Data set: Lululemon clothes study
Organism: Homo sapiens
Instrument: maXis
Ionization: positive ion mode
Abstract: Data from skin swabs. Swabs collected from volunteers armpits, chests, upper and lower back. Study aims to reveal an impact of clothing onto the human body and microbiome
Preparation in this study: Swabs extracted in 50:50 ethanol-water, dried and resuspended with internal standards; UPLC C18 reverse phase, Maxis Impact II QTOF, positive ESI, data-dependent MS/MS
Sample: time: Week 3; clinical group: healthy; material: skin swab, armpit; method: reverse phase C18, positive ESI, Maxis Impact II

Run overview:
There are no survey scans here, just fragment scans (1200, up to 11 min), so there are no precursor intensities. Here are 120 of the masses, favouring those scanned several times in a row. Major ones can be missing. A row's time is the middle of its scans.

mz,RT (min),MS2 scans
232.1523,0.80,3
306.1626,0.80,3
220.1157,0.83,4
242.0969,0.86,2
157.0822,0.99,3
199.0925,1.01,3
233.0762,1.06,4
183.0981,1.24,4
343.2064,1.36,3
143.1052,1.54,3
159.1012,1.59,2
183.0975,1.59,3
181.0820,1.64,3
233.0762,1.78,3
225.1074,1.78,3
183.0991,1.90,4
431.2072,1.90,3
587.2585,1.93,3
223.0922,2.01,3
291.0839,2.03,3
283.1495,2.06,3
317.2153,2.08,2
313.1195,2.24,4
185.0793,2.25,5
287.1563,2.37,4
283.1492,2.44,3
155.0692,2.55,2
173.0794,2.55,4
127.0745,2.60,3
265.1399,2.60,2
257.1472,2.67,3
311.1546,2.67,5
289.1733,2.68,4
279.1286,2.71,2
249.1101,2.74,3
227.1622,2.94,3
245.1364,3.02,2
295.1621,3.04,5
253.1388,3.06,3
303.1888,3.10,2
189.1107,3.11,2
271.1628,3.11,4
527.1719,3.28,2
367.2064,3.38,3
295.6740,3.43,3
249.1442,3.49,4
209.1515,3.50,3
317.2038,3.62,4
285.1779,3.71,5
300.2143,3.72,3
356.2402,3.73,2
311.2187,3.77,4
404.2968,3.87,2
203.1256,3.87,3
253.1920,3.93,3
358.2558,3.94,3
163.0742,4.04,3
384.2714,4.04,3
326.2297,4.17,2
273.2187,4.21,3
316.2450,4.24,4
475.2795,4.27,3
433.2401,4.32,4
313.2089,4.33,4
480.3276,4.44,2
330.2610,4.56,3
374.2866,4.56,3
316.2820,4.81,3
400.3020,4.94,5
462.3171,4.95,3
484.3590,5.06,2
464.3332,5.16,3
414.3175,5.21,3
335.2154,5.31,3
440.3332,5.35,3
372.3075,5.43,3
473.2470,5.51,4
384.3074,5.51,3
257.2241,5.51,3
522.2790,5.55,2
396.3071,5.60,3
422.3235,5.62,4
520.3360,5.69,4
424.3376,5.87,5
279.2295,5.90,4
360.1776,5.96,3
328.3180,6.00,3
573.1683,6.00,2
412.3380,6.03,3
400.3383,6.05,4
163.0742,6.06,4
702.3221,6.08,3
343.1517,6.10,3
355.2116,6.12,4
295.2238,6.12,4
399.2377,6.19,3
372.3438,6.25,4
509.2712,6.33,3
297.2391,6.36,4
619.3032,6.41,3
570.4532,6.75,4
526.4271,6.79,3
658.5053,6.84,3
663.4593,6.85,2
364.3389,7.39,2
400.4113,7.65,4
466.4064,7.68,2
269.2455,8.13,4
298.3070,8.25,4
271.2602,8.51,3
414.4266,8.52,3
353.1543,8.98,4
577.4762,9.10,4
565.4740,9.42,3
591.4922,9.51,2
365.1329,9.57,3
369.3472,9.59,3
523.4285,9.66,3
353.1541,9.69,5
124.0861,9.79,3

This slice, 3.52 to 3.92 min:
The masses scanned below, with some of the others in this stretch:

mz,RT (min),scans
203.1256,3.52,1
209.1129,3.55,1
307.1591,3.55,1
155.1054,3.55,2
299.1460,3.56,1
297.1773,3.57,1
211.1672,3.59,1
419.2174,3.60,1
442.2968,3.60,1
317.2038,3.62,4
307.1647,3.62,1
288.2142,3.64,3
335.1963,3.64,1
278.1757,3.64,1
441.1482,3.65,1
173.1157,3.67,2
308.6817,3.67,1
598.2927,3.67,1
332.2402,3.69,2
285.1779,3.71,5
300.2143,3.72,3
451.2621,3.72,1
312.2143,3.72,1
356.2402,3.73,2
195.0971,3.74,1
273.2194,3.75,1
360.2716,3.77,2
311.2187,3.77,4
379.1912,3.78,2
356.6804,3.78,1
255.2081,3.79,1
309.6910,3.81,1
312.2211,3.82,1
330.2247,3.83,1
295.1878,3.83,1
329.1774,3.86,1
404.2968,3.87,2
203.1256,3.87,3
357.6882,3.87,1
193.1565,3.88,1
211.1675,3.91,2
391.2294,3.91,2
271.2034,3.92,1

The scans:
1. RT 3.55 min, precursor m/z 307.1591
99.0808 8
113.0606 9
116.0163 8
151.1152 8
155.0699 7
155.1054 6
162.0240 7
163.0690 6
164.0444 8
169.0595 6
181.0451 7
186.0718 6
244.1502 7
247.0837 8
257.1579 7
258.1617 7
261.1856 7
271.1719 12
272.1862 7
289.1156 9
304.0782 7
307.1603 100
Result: Tentative composition C14H24N2NaO4+. This ion alone may not settle the call.

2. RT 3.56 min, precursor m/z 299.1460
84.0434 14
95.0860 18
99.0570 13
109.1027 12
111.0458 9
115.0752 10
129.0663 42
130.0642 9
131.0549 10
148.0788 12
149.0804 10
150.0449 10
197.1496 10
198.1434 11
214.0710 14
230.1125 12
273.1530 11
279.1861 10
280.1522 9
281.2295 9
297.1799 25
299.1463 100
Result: Small ions: 111.0458 C6H7O2+, 109.1027 C8H13+, 99.0570 C4H7N2O+.

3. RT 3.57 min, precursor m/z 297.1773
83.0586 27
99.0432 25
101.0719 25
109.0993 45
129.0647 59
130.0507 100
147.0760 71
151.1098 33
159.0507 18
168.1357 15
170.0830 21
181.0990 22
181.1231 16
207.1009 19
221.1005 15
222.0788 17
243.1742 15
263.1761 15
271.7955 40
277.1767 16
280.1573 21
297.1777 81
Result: Tentative composition C15H25N2O4+. A better scan would help confirm this.
Peak formulas, by exact mass:
- 83.0586 = C4H7N2+
- 99.0432 = C5H7O2+ (C10H18N2O2 lost)
- 101.0719 = C4H9N2O+ (C11H16O3 lost)
- 109.0993 = C8H13+ (C7H12N2O4 lost)
- 129.0647 = C5H9N2O2+ (C10H16O2 lost)
- 130.0507 = C5H8NO3+ (C10H17NO lost)
- 147.0760 = C5H11N2O3+ (C10H14O lost)
- 170.0830 = C8H12NO3+ (C7H13NO lost)
- 181.0990 = C9H13N2O2+ (C6H12O2 lost)
- 181.1231 = C11H17O2+ (C4H8N2O2 lost)
- 207.1009 = C12H15O3+ (C3H10N2O lost)
- 280.1573 = C15H22NO4+ (NH3 lost)
- 297.1777 = C15H25N2O4+ (precursor)

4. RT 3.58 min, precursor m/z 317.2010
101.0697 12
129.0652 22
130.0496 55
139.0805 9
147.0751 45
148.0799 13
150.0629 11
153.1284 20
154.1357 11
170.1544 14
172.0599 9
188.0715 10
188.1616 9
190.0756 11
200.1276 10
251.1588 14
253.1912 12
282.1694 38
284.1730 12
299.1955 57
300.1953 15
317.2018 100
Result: Small ions: 101.0697 C4H9N2O+.

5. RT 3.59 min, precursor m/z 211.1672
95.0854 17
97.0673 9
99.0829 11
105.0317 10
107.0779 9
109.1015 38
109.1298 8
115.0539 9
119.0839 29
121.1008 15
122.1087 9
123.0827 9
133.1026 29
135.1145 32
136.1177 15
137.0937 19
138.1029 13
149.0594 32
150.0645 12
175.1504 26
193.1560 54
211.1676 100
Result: Likely formula C13H22O2 ([M+H]+, ion C13H23O2+).

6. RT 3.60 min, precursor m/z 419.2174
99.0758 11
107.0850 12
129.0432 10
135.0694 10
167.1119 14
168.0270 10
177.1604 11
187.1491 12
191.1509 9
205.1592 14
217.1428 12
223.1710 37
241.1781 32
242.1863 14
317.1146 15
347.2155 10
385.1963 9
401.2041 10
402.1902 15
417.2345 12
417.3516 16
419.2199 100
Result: Neutral losses: NH3 to 402.1902, H2O to 401.2041.

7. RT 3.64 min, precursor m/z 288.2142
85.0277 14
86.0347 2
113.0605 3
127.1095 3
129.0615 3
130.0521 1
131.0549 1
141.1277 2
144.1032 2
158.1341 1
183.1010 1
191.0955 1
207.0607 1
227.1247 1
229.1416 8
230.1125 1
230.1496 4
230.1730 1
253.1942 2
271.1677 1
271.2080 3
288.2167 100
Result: Tentative composition C15H30NO4+. A better scan would help confirm this.
Peak formulas, by exact mass:
- 85.0277 = C4H5O2+
- 113.0605 = C6H9O2+ (C9H21NO2 lost)
- 141.1277 = C9H17O+ (C6H13NO3 lost)
- 144.1032 = C7H14NO2+ (C8H16O2 lost)
- 229.1416 = C12H21O4+ (C3H9N lost)
- 230.1730 = C12H24NO3+ (C3H6O lost)
- 288.2167 = C15H30NO4+ (precursor)

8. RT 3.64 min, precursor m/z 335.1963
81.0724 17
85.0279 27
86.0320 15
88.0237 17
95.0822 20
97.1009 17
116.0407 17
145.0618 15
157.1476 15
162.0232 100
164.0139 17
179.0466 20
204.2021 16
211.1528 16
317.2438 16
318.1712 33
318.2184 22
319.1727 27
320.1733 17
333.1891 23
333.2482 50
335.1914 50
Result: Neutral losses: NH3 to 318.1712. Small ions: 97.1009 C7H13+.

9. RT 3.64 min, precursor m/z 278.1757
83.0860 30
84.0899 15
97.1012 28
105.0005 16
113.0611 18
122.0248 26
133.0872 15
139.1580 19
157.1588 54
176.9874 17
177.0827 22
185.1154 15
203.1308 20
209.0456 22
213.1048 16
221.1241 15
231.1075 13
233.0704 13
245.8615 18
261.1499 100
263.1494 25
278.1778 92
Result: Tentative composition C16H24NO3+.
Peak formulas, by exact mass:
- 83.0860 = C6H11+ (C10H13NO3 lost)
- 97.1012 = C7H13+ (C9H11NO3 lost)
- 113.0611 = C6H9O2+ (C10H15NO lost)
- 122.0248 = C6H4NO2+ (C10H20O lost)
- 157.1588 = C10H21O+ (C6H3NO2 lost)
- 185.1154 = C10H17O3+ (C6H7N lost)
- 261.1499 = C16H21O3+ (NH3 lost)
- 278.1778 = C16H24NO3+ (precursor)

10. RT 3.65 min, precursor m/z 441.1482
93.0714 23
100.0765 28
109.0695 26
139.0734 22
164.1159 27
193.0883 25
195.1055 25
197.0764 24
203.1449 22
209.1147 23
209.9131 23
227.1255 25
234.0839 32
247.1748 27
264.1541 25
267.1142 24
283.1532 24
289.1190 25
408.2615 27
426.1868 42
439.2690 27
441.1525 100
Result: Tentative composition C22H26NaO8+. This ion alone may not settle the call.

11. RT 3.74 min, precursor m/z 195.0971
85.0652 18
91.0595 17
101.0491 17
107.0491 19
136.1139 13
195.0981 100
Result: Tentative composition C9H16NaO3+. This ion alone may not settle the call.

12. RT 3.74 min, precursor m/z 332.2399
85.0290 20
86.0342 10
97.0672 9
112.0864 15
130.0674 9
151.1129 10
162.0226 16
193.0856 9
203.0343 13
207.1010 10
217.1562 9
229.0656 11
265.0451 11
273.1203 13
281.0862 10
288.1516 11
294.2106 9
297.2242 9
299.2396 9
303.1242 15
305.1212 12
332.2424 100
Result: Tentative composition C17H34NO5+. A better scan would help confirm this.

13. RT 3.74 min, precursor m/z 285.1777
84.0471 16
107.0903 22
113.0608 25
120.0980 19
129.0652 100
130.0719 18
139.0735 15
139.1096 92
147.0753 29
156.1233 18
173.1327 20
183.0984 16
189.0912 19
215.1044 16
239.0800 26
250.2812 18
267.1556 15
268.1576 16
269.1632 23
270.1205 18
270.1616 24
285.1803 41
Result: Composition C14H25N2O4+; not identified further. A better scan would help confirm this.

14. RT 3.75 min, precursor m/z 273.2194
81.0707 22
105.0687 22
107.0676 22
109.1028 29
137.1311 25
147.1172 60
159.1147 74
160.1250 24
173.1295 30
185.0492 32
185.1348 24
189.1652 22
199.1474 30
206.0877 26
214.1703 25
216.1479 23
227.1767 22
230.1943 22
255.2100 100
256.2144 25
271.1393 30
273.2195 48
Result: Tentative composition C19H29O+. Some main peaks are unassigned, so the spectrum may be mixed.

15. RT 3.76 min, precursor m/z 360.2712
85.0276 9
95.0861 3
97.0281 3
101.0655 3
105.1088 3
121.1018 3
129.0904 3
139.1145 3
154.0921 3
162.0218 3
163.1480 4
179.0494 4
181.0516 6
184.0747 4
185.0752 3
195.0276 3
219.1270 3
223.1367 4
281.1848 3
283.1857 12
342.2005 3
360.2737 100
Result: Composition C19H38NO5+; not identified further. A better scan would help confirm this.

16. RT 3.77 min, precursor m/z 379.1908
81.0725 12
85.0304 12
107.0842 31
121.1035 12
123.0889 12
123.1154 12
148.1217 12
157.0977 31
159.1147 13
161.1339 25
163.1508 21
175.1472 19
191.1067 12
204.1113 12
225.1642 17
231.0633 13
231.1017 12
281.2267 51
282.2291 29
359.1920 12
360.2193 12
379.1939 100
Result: Small ions: 85.0304 C4H5O2+.

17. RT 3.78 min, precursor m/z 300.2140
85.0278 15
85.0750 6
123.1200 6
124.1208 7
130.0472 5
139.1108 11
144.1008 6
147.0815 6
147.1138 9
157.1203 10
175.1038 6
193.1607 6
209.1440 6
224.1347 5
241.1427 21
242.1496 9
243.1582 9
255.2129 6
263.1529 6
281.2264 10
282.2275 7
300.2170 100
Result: Tentative composition C16H30NO4+. A better scan would help confirm this.

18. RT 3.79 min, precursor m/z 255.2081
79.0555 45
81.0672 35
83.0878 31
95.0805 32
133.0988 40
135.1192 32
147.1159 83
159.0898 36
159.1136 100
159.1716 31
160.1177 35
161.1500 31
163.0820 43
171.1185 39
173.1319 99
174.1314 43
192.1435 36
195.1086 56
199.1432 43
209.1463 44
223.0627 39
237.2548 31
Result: Tentative formulas, best first: C14H27N2O2+, score 0.52. Under C14H27N2O2+: peaks explained: 199.1432 C10H19N2O2+, 173.1319 C13H17+, 159.1136 C7H15N2O2+, 147.1159 C11H15+, 133.0988 C5H13N2O2+, 79.0555 C6H7+.

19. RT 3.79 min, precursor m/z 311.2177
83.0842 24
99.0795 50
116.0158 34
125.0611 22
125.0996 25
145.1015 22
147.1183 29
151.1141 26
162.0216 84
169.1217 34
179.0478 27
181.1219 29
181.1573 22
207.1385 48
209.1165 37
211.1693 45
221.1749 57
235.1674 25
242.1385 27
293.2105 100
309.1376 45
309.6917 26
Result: Tentative composition C18H31O4+. A better scan would help confirm this.

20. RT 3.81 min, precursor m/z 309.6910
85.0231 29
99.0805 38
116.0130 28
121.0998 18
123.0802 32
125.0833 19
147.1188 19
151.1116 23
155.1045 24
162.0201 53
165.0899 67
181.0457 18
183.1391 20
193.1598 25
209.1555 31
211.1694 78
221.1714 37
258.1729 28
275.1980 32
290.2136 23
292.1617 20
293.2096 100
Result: No confident match or formula.

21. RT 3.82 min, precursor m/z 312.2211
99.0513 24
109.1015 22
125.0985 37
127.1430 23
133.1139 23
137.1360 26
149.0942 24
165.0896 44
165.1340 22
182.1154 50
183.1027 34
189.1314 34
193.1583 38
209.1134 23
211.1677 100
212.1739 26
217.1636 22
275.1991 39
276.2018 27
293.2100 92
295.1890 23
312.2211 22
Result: Neutral losses: 2 H2O to 276.2018.

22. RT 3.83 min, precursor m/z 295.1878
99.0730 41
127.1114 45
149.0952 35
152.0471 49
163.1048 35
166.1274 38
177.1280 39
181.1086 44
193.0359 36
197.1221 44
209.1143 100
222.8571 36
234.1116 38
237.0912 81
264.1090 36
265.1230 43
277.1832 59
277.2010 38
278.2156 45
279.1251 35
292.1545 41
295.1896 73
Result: Tentative composition C17H27O4+. A better scan would help confirm this. Some main peaks are unassigned, so the spectrum may be mixed.

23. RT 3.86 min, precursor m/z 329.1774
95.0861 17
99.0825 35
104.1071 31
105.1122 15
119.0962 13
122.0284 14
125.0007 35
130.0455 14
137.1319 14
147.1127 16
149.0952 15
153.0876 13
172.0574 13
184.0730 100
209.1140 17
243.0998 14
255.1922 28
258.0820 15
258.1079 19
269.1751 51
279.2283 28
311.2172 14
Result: Small ions: 104.1071 C5H14NO+, 95.0861 C7H11+.

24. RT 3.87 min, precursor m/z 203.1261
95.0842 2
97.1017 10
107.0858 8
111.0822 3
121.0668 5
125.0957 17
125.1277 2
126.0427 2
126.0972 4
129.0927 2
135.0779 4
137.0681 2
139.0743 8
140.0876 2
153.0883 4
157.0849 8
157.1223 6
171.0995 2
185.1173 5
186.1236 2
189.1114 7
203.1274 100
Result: Tentative composition C10H19O4+.
Peak formulas, by exact mass:
- 95.0842 = C7H11+ (C3H8O4 lost)
- 97.1017 = C7H13+ (C3H6O4 lost)
- 107.0858 = C8H11+
- 111.0822 = C7H11O+ (C3H8O3 lost)
- 121.0668 = C8H9O+
- 125.0957 = C8H13O+ (C2H6O3 lost)
- 129.0927 = C7H13O2+ (C3H6O2 lost)
- 139.0743 = C8H11O2+
- 157.0849 = C8H13O3+ (C2H6O lost)
- 157.1223 = C9H17O2+ (CH2O2 lost)
- 185.1173 = C10H17O3+ (H2O lost)
- 189.1114 = C9H17O4+ (CH2 lost)
- 203.1274 = C10H19O4+ (precursor)
Structure candidates for C10H18O4 [M+H]+, most likely first:
- COC(=O)CCCCCCCC(=O)O: 0.20
- none of these: 0.80

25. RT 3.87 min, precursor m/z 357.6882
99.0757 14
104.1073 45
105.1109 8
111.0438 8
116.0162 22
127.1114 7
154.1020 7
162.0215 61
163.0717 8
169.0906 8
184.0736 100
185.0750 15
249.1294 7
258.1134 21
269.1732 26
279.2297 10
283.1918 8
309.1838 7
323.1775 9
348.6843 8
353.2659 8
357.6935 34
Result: Small ions: 104.1073 C5H14NO+.

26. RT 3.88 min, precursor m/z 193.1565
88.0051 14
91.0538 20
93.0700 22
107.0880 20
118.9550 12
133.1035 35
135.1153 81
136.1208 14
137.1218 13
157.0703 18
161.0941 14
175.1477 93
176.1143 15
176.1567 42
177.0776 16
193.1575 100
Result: Likely formula C13H20O ([M+H]+, ion C13H21O+). A better scan would help confirm this.
Peak formulas, by exact mass:
- 91.0538 = C7H7+ (C6H14O lost)
- 93.0700 = C7H9+ (C6H12O lost)
- 135.1153 = C10H15+ (C3H6O lost)
- 175.1477 = C13H19+ (H2O lost)
- 193.1575 = C13H21O+ (precursor)
Structure candidates for C13H20O [M+H]+, most likely first:
- 1-(3-methyl-6-prop-1-en-2-ylcyclohex-2-en-1-yl)propan-2-one, C=C(C)C1CCC(C)=CC1CC(C)=O: 0.08
- CC(=O)CCC1=C(C)C=CCC1(C)C: 0.07
- none of these: 0.85

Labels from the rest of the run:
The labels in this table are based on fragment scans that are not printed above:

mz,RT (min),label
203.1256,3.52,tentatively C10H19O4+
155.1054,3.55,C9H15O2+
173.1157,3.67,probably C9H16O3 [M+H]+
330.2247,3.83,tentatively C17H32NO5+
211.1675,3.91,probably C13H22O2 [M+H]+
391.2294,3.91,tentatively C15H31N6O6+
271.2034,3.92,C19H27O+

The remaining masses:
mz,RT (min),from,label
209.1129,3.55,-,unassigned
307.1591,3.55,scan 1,tentatively C14H24N2NaO4+
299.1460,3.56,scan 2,unassigned
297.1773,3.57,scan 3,tentatively C15H25N2O4+
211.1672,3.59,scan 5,probably C13H22O2 [M+H]+
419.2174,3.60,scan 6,unassigned
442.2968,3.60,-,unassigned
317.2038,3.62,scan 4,unassigned
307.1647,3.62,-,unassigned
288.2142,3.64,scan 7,tentatively C15H30NO4+
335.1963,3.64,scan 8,unassigned
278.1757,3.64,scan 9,tentatively C16H24NO3+
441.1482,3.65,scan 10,tentatively C22H26NaO8+
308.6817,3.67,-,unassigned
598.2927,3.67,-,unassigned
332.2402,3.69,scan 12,tentatively C17H34NO5+
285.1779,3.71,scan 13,probably C14H25N2O4+
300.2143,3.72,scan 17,tentatively C16H30NO4+
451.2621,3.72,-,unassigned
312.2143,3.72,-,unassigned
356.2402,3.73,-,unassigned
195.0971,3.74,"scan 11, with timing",probably [M+Na]+ of the molecule that gives 173.1157 (C9H16O3)
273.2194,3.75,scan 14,tentatively C19H29O+ (the spectrum may be mixed)
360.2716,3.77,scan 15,probably C19H38NO5+
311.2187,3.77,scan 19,tentatively C18H31O4+
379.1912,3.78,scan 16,unassigned
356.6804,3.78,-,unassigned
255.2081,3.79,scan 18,unassigned
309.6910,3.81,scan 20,unassigned
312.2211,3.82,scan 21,unassigned
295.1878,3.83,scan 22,tentatively C17H27O4+ (the spectrum may be mixed)
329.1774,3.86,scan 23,unassigned
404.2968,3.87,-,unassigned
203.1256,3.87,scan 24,tentatively C10H19O4+
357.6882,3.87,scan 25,unassigned
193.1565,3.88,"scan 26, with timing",probably [M+H-H2O]+ of the molecule that gives 211.1675 (C13H22O2)

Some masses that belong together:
- At 3.67 min, 2 masses probably come from one molecule, C9H16O3: 173.1157 [M+H]+ and 195.0971 [M+Na]+.
- At 3.91 min, 2 masses probably come from one molecule, C13H22O2: 211.1675 [M+H]+ and 193.1565 [M+H-H2O]+.